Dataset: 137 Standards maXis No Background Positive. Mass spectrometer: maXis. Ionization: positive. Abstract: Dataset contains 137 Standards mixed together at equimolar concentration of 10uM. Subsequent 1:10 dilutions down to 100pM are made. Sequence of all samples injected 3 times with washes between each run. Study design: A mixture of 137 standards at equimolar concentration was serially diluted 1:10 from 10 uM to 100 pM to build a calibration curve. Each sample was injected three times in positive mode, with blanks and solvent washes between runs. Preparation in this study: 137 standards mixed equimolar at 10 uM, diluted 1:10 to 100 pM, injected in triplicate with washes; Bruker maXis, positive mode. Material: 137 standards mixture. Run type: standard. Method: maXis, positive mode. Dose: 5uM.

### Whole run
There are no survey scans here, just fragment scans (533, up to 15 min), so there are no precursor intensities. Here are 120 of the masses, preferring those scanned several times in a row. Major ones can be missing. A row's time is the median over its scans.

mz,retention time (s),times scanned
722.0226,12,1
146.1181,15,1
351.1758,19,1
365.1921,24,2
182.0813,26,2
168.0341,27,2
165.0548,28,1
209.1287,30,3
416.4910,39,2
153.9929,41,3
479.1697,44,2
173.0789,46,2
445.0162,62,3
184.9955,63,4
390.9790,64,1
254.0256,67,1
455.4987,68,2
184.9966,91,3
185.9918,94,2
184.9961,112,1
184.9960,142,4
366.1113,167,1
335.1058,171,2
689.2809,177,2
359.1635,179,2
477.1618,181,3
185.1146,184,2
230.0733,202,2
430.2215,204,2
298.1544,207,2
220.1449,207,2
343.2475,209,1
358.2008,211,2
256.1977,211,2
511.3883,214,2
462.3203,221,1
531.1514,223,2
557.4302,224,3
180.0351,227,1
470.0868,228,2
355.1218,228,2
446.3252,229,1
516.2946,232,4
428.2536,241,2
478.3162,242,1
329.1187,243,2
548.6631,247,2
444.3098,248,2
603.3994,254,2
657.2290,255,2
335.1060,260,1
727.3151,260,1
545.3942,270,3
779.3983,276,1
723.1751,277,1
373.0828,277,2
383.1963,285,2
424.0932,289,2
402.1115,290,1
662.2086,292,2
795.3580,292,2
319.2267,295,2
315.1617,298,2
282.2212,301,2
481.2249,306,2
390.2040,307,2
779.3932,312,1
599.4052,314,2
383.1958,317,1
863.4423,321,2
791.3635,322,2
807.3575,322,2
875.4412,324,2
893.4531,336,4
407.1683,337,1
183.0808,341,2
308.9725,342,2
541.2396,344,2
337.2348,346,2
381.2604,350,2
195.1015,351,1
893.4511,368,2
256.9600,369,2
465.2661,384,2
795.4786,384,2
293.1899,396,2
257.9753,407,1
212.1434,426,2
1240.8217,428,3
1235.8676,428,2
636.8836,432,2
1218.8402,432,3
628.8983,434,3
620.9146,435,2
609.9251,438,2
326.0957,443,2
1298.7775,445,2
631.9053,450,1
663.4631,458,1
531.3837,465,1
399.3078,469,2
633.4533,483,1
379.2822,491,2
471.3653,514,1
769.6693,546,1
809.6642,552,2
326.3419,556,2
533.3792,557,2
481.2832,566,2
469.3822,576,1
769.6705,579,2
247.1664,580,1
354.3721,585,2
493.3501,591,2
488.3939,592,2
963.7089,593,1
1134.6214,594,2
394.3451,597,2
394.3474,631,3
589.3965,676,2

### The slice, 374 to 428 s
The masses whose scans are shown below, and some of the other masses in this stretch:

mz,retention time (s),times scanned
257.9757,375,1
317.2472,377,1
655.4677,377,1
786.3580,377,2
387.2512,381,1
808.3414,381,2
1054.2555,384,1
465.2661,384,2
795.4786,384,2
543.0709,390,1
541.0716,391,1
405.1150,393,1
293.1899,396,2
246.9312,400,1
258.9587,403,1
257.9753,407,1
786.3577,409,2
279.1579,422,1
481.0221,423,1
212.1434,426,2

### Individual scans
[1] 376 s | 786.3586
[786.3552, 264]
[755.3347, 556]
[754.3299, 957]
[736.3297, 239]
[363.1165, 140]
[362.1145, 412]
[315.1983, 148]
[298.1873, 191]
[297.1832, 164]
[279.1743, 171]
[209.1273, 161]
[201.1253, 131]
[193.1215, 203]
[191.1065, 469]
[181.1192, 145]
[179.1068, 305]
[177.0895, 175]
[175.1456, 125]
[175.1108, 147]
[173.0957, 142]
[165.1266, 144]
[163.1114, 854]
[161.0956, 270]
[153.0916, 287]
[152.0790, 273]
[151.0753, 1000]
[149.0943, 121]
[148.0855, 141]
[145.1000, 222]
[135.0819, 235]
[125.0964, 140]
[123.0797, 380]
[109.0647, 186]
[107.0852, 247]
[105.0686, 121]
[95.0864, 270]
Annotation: Formula C43H51N3O11, ion [M+H]+. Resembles Rifaximin (COC1C=COC2(C)Oc3c(C)c(O)c4c(O)c(c5c(nc6cc(C)ccn65)c4c3C2=O)NC(=O)C(C)=CC=CC(C)C(O)C(C)C(O)C(C)C(OC(C)=O)C1C) but not peak for peak; possibly an isomer. Belongs to Phenylpropanoids and polyketides / Macrolactams.
Peaks: 786.3552 C43H52N3O11+ precursor; 754.3299 C42H48N3O10+ (CH4O lost); 193.1215 C12H17O2+; 191.1065 C12H15O2+; 179.1068 C11H15O2+; 175.1108 C12H15O+; 173.0957 C12H13O+; 165.1266 C11H17O+; 163.1114 C11H15O+; 161.0956 C11H13O+; 153.0916 C9H13O2+; 151.0753 C9H11O2+; 145.1000 C11H13+; 125.0964 C8H13O+; 123.0797 C8H11O+; 109.0647 C7H9O+; 107.0852 C8H11+; 105.0686 C8H9+; 95.0864 C7H11+

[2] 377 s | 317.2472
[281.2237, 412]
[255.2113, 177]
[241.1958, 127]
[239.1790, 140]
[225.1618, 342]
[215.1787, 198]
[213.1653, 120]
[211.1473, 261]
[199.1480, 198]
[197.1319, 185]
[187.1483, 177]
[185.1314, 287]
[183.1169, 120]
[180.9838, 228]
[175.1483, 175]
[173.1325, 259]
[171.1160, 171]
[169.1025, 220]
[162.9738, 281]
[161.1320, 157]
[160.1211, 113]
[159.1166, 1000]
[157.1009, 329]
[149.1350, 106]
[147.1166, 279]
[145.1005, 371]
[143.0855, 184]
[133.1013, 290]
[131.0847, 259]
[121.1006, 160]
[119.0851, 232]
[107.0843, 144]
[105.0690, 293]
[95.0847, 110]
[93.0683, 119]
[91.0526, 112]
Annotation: [M+H]+ of C21H32O2; a weak lead is pregnenolone, CC(=O)C1CCC2C3CC=C4CC(O)CCC4(C)C3CCC12C or something close to it. (p = 0.59). Class: Steroids and steroid derivatives.
Peaks: 281.2237 C21H29+ (2 H2O lost); 255.2113 C19H27+ (C2H6O2 lost); 241.1958 C18H25+ (C3H8O2 lost); 239.1790 C18H23+; 215.1787 C16H23+; 213.1653 C16H21+; 199.1480 C15H19+; 187.1483 C14H19+; 185.1314 C14H17+; 175.1483 C13H19+; 173.1325 C13H17+; 171.1160 C13H15+; 169.1025 C13H13+; 161.1320 C12H17+; 159.1166 C12H15+; 157.1009 C12H13+; 147.1166 C11H15+; 145.1005 C11H13+; 143.0855 C11H11+; 133.1013 C10H13+; 131.0847 C10H11+; 121.1006 C9H13+; 119.0851 C9H11+; 107.0843 C8H11+; 105.0690 C8H9+; 95.0847 C7H11+
Candidates for C21H32O2 [M+H]+, with the chance of each: pregnenolone, CC(=O)C1CCC2C3CC=C4CC(O)CCC4(C)C3CCC12C, p=0.28; CCC1CC(=O)C2(C)CCC3C(CC=C4CC(O)CCC43C)C12, p=0.04; CC=C1CCC2C3CC=C4CC(O)CC(O)C4(C)C3CCC12C, p=0.03; CC12CCC(O)CC1=CCC1C2CCC2(C)C1CCC21CCO1, p=0.03; other, p=0.62

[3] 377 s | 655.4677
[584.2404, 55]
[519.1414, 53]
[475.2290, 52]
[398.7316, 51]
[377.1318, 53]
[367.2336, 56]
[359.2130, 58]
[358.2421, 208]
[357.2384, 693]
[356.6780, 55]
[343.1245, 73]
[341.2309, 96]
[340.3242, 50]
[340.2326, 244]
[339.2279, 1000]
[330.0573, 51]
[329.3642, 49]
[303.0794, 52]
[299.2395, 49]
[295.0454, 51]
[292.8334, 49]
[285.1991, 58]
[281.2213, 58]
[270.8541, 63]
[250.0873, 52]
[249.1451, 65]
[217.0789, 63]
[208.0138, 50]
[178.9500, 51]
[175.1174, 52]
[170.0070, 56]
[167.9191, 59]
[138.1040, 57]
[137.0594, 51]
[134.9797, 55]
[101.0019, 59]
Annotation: Appears at about the same time as scan 2, and the two masses fit one molecule, C21H32O2, as [M+H]+ there and [2M+Na]+ here. [2M+Na]+ of C21H32O2; a weak lead is pregnenolone, CC(=O)C1CCC2C3CC=C4CC(O)CCC4(C)C3CCC12C or something close to it. (p = 0.55). Class: Steroids and steroid derivatives. Another ion of the same compound would help confirm this.
Peaks: 357.2384 C21H34NaO3+; 339.2279 C21H32NaO2+; 249.1451 C13H22NaO3+; 137.0594 C8H9O2+

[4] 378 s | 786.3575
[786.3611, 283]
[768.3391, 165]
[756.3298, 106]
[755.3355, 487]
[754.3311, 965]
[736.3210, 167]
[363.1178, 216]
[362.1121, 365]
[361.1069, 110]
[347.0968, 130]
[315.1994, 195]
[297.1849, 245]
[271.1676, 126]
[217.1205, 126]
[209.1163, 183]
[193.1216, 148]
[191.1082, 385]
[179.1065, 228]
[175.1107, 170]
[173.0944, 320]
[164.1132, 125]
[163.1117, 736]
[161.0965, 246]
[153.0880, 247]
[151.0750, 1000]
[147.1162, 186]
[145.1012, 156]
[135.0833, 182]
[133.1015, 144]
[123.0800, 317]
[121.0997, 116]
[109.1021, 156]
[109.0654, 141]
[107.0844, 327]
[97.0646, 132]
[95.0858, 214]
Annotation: Formula C43H51N3O11, ion [M+H]+. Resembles Rifaximin (COC1C=COC2(C)Oc3c(C)c(O)c4c(O)c(c5c(nc6cc(C)ccn65)c4c3C2=O)NC(=O)C(C)=CC=CC(C)C(O)C(C)C(O)C(C)C(OC(C)=O)C1C) but not peak for peak; possibly an isomer. Compound class: Phenylpropanoids and polyketides > Macrolactams.
Peaks: 786.3611 C43H52N3O11+ precursor; 754.3311 C42H48N3O10+ (CH4O lost); 736.3210 C42H46N3O9+; 362.1121 C20H16N3O4+; 361.1069 C22H17O5+; 347.0968 C14H19O10+; 297.1849 C20H25O2+; 209.1163 C12H17O3+; 193.1216 C12H17O2+; 191.1082 C12H15O2+; 179.1065 C11H15O2+; 175.1107 C12H15O+; 163.1117 C11H15O+; 161.0965 C11H13O+; 153.0880 C4H13N2O4+; 151.0750 C9H11O2+; 147.1162 C11H15+; 145.1012 C11H13+; 133.1015 C10H13+; 123.0800 C8H11O+; 121.0997 C9H13+; 109.1021 C8H13+; 109.0654 C7H9O+; 107.0844 C8H11+; 97.0646 C6H9O+; 95.0858 C7H11+

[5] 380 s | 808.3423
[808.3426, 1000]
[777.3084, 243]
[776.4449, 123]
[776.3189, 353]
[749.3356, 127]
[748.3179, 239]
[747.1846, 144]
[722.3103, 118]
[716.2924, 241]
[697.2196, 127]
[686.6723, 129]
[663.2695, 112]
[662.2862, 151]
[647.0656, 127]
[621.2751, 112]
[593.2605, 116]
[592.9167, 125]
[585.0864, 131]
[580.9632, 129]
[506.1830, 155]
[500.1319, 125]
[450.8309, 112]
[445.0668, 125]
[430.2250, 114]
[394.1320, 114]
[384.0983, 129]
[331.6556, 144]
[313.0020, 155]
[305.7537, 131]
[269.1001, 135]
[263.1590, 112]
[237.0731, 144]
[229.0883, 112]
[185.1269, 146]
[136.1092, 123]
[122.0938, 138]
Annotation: Tentatively Rifaximin, COC1C=COC2(C)Oc3c(C)c(O)c4c(O)c(c5c(nc6cc(C)ccn65)c4c3C2=O)NC(=O)C(C)=CC=CC(C)C(O)C(C)C(O)C(C)C(OC(C)=O)C1C (C43H51N3O11, [M+Na]+). (p = 0.56).
Peaks: 808.3426 C43H51N3NaO11+ precursor; 776.3189 C42H47N3NaO10+ (CH4O lost); 748.3179 C41H47N3NaO9+ (C2H4O2 lost); 506.1830 C28H28NO8+; 263.1590 C11H23N2O5+
Candidates for C43H51N3O11 [M+Na]+, with the chance of each: Rifaximin, COC1C=COC2(C)Oc3c(C)c(O)c4c(O)c(c5c(nc6cc(C)ccn65)c4c3C2=O)NC(=O)C(C)=CC=CC(C)C(O)C(C)C(O)C(C)C(OC(C)=O)C1C, p=0.56; COC1C=COC2(C)Oc3c(C)c(O)c4c(c3C2=O)C(N)=C(Nc2ccccc2)C(=NC(=O)C(C)=CC=CC(C)C(O)C(C)C(O)C(C)C(OC(C)=O)C1C)C4=O, p=0.07; other, p=0.37

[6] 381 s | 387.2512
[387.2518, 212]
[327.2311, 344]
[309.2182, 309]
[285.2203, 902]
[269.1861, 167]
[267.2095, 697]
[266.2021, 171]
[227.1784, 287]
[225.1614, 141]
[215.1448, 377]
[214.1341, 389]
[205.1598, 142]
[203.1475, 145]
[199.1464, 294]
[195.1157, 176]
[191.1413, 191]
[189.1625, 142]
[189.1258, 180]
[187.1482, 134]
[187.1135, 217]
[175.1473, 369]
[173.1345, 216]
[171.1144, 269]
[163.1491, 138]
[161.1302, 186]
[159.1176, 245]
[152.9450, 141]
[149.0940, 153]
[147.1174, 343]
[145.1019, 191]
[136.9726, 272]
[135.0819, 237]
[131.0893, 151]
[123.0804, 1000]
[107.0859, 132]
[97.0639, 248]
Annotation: C24H34O4, [M+H]+: Medroxyprogesterone acetate or an isomer (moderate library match). CC(=O)OC1(C(C)=O)CCC2C3CC(C)C4=CC(=O)CCC4(C)C3CCC21C Alternative with the same formula: CC(=O)OC1(C(C)=O)CCC2C3CC(C)=C4CC(=O)CCC4(C)C3CCC21C. (Lipids and lipid-like molecules / Steroids and steroid derivatives).
Peaks: 387.2518 C24H35O4+ precursor; 327.2311 C22H31O2+ (C2H4O2 lost); 285.2203 C20H29O+; 267.2095 C20H27+; 227.1784 C17H23+; 215.1448 C15H19O+; 205.1598 C14H21O+; 199.1464 C15H19+; 191.1413 C13H19O+; 189.1258 C13H17O+; 187.1482 C14H19+; 175.1473 C13H19+; 163.1491 C12H19+; 159.1176 C12H15+; 147.1174 C11H15+; 145.1019 C11H13+; 123.0804 C8H11O+; 97.0639 C6H9O+

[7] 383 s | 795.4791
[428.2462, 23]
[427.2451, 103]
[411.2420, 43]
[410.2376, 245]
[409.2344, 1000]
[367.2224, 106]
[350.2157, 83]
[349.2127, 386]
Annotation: Appears at about the same time as scan 6, and the two masses fit one molecule, C24H34O4, as [M+H]+ there and [2M+Na]+ here. So this ion is probably C48H68NaO8+.
Peaks: 367.2224 C22H32NaO3+; 349.2127 C22H30NaO2+

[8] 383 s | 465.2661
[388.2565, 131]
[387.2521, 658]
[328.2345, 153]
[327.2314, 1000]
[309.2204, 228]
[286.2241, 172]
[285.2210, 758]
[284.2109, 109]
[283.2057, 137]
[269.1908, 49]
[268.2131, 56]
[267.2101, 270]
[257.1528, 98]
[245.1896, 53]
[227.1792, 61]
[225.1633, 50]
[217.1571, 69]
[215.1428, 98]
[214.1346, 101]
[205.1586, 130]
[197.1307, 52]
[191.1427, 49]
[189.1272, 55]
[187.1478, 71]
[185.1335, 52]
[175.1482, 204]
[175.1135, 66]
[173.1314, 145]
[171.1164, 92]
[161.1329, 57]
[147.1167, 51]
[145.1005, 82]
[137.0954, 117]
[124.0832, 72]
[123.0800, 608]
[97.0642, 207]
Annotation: By mass alone: 161.1329 C12H17+, 147.1167 C11H15+.

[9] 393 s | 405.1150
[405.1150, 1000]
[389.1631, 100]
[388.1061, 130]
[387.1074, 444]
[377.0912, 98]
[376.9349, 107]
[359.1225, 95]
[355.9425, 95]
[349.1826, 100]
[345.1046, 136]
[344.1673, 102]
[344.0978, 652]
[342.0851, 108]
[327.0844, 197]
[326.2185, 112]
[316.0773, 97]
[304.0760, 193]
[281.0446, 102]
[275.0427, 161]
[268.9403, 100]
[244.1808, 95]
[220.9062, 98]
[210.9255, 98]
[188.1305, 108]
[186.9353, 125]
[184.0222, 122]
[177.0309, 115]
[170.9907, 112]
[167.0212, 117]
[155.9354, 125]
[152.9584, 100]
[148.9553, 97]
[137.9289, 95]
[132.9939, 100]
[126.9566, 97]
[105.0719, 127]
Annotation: Best structure, with high confidence: Tosufloxacin, NC1CCN(c2nc3c(cc2F)c(=O)c(C(=O)O)cn3-c2ccc(F)cc2F)C1 (C19H15F3N4O3, [M+H]+). (p = 1.00).
Peaks: 405.1150 C19H16F3N4O3+ precursor; 387.1074 C19H14F3N4O2+ (H2O lost); 345.1046 C18H15F2N2O3+ (CHFN2 lost); 344.0978 C18H13F3N3O+ (CH3NO2 lost); 342.0851 C18H11F3N3O+ (CH5NO2 lost); 316.0773 C17H12F2NO3+ (C2H4FN3 lost); 304.0760 C16H12F2NO3+; 184.0222 C5H5F3NO3+; 177.0309 C8H5N2O3+; 167.0212 C5H3N4O3+; 105.0719 C5H10FO+
Candidates for C19H15F3N4O3 [M+H]+, with the chance of each: Tosufloxacin, NC1CCN(c2nc3c(cc2F)c(=O)c(C(=O)O)cn3-c2ccc(F)cc2F)C1, p=1.00; other, p=0.00

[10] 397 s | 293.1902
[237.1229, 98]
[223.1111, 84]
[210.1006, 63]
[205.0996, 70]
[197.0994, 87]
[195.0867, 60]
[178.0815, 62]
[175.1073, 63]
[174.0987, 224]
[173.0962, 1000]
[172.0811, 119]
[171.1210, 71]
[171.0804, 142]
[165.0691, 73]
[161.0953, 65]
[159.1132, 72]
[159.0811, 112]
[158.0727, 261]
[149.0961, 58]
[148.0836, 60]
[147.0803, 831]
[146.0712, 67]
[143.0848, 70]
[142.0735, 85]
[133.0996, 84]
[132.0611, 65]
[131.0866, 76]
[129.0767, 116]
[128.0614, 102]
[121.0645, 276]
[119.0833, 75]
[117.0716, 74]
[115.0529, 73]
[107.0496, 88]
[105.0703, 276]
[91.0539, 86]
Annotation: [M+H-H2O]+ of C21H26O2; a weak lead is 17alpha-Ethinylestradiol-3-methylether, C#CC1(O)CCC2C3CCc4cc(OC)ccc4C3CCC21C or something close to it. (p = 0.58).
Peaks: 223.1111 C16H15O+ (C5H10 lost); 205.0996 C16H13+ (C5H12O lost); 173.0962 C12H13O+; 171.0804 C12H11O+; 165.0691 C13H9+; 161.0953 C11H13O+; 159.0811 C11H11O+; 149.0961 C10H13O+; 147.0803 C10H11O+; 143.0848 C11H11+; 131.0866 C10H11+; 121.0645 C8H9O+; 115.0529 C9H7+; 107.0496 C7H7O+; 105.0703 C8H9+; 91.0539 C7H7+
Candidates, with the chance of each: 17alpha-Ethinylestradiol-3-methylether, C#CC1(O)CCC2C3CCc4cc(OC)ccc4C3CCC21C as [M+H-H2O]+, p=0.41; C#CC1=CCC2C3CCc4cc(OC)ccc4C3CCC12C as [M+H]+, p=0.09; C#CC1(O)CCC2C3CCc4cc(O)cc(C)c4C3CCC21C as [M+H-H2O]+, p=0.05; C#CC1(C)CCC2=C1CCC1c3ccc(OC)cc3CCC21 as [M+H]+, p=0.04; other, p=0.41

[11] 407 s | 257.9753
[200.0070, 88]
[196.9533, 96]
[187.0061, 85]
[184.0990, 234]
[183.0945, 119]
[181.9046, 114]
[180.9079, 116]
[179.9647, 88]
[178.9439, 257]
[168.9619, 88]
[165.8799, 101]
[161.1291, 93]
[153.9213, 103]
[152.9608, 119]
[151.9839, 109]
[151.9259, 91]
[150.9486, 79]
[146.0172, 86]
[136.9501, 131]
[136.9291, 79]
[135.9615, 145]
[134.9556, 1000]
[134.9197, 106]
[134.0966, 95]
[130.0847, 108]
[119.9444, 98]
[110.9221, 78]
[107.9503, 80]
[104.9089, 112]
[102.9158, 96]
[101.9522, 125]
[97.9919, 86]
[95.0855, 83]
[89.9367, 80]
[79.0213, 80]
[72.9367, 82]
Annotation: Unassigned.

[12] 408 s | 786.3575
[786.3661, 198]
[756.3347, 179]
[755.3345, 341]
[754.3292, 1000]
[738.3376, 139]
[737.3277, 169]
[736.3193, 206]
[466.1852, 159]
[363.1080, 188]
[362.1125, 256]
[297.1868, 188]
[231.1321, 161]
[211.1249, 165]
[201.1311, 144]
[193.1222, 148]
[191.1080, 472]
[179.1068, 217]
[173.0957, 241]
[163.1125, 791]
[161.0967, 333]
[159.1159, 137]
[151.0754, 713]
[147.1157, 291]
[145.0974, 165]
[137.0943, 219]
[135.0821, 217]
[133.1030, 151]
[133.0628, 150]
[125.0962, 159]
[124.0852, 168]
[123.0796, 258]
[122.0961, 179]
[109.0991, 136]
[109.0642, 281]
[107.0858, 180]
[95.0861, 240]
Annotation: Tentative: Rifaximin (C43H51N3O11, [M+H]+), COC1C=COC2(C)Oc3c(C)c(O)c4c(O)c(c5c(nc6cc(C)ccn65)c4c3C2=O)NC(=O)C(C)=CC=CC(C)C(O)C(C)C(O)C(C)C(OC(C)=O)C1C, or a close isomer. Belongs to Macrolactams.
Peaks: 786.3661 C43H52N3O11+ precursor; 754.3292 C42H48N3O10+ (CH4O lost); 736.3193 C42H46N3O9+; 362.1125 C20H16N3O4+; 297.1868 C20H25O2+; 193.1222 C12H17O2+; 191.1080 C12H15O2+; 179.1068 C11H15O2+; 173.0957 C12H13O+; 163.1125 C11H15O+; 161.0967 C11H13O+; 159.1159 C12H15+; 151.0754 C9H11O2+; 147.1157 C11H15+; 145.0974 C6H13N2O2+; 125.0962 C8H13O+; 123.0796 C8H11O+; 109.0642 C7H9O+; 107.0858 C8H11+; 95.0861 C7H11+

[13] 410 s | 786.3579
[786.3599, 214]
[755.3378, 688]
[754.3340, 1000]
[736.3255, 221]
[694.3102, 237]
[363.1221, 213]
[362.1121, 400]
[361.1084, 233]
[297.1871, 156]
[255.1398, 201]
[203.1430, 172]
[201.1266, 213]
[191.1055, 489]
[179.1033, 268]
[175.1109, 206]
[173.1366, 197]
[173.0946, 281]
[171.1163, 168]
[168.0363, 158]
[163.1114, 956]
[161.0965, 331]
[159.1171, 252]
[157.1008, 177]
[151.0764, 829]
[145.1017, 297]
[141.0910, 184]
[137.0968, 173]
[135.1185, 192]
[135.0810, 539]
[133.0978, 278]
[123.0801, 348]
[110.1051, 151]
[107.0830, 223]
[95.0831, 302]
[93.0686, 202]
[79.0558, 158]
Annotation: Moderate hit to Rifaximin, COC1C=COC2(C)Oc3c(C)c(O)c4c(O)c(c5c(nc6cc(C)ccn65)c4c3C2=O)NC(=O)C(C)=CC=CC(C)C(O)C(C)C(O)C(C)C(OC(C)=O)C1C; C43H51N3O11 as [M+H]+. The formula is firmer than the structure. Compound class: Phenylpropanoids and polyketides > Macrolactams.
Peaks: 786.3599 C43H52N3O11+ precursor; 754.3340 C42H48N3O10+ (CH4O lost); 736.3255 C42H46N3O9+; 694.3102 C40H44N3O8+ (C3H8O3 lost); 362.1121 C20H16N3O4+; 361.1084 C22H17O5+; 297.1871 C20H25O2+; 203.1430 C14H19O+; 201.1266 C14H17O+; 191.1055 C12H15O2+; 179.1033 C6H15N2O4+; 175.1109 C12H15O+; 163.1114 C11H15O+; 161.0965 C11H13O+; 159.1171 C12H15+; 151.0764 C9H11O2+; 145.1017 C11H13+; 137.0968 C9H13O+; 135.0810 C9H11O+; 133.0978 C5H13N2O2+; 123.0801 C8H11O+; 93.0686 C7H9+

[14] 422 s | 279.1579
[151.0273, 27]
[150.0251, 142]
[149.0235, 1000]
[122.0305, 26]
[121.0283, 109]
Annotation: Ion C16H23O4+, likely [M+H]+ of C16H22O4; structure open. (p = 0.98). Class: Benzene and substituted derivatives.
Peaks: 149.0235 C8H5O3+; 121.0283 C7H5O2+
Candidates for C16H22O4 [M+H]+, with the chance of each: Diisobutyl phthalate, CC(C)COC(=O)c1ccccc1C(=O)OCC(C)C, p=0.10; Octyl hydrogen phthalate, CCCCCCCCOC(=O)c1ccccc1C(=O)O, p=0.10; Dibutyl phthalate, CCCCOC(=O)c1ccccc1C(=O)OCCCC, p=0.06; Butyl isobutyl phthalate, CCCCOC(=O)c1ccccc1C(=O)OCC(C)C, p=0.04; other, p=0.70

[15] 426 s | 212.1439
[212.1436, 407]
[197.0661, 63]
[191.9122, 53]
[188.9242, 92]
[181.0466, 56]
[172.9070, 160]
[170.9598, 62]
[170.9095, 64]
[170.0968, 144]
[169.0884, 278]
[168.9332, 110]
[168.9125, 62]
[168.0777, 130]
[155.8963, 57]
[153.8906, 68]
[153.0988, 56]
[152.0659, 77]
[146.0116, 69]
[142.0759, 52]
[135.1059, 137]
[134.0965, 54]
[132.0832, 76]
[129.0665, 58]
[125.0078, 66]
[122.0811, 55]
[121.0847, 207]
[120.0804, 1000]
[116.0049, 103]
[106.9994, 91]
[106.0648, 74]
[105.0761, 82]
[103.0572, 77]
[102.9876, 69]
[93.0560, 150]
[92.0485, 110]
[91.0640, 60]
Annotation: Ion C15H18N+, likely [M+H]+ of C15H17N; structure open. (p = 0.81).
Peaks: 212.1436 C15H18N+ precursor; 170.0968 C12H12N+ (C3H6 lost); 134.0965 C9H12N+ (C6H6 lost); 120.0804 C8H10N+ (C7H8 lost); 106.0648 C7H8N+; 92.0485 C6H6N+
Candidates for C15H17N [M+H]+, with the chance of each: N-phenyl-4-propan-2-ylaniline, CC(C)c1ccc(Nc2ccccc2)cc1, p=0.21; other, p=0.79

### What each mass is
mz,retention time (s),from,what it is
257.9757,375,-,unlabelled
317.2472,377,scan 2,"tentatively pregnenolone or an isomer, C21H32O2 [M+H]+"
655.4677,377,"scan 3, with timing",probably [2M+Na]+ of the molecule that gives 317.2472 (tentatively pregnenolone or an isomer)
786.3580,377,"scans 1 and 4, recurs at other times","tentatively Rifaximin or an isomer, C43H51N3O11 [M+H]+ (perhaps background, or a peak's tail)"
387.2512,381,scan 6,"tentatively Medroxyprogesterone acetate or an isomer, C24H34O4 [M+H]+"
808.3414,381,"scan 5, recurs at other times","tentatively Rifaximin, C43H51N3O11 [M+Na]+ (perhaps background, or a peak's tail)"
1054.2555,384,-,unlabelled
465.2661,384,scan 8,unlabelled
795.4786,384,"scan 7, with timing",probably [2M+Na]+ of the molecule that gives 387.2512 (tentatively Medroxyprogesterone acetate or an isomer)
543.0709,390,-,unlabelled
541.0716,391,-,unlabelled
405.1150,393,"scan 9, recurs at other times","Tosufloxacin, C19H15F3N4O3 [M+H]+ (perhaps background, or a peak's tail)"
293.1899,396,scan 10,"tentatively 17alpha-Ethinylestradiol-3-methylether or an isomer, C21H26O2 [M+H-H2O]+"
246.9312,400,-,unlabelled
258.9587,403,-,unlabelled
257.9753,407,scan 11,unlabelled
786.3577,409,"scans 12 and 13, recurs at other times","tentatively Rifaximin or an isomer, C43H51N3O11 [M+H]+ (perhaps background, or a peak's tail)"
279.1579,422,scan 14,probably C16H22O4 [M+H]+
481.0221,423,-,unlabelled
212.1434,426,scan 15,probably C15H17N [M+H]+

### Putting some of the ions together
- At 377 s, 2 masses probably come from one molecule, tentatively pregnenolone or an isomer (C21H32O2): 317.2472 [M+H]+ and 655.4677 [2M+Na]+.
- At 381 s, 2 masses probably come from one molecule, tentatively Medroxyprogesterone acetate or an isomer (C24H34O4): 387.2512 [M+H]+ and 795.4786 [2M+Na]+.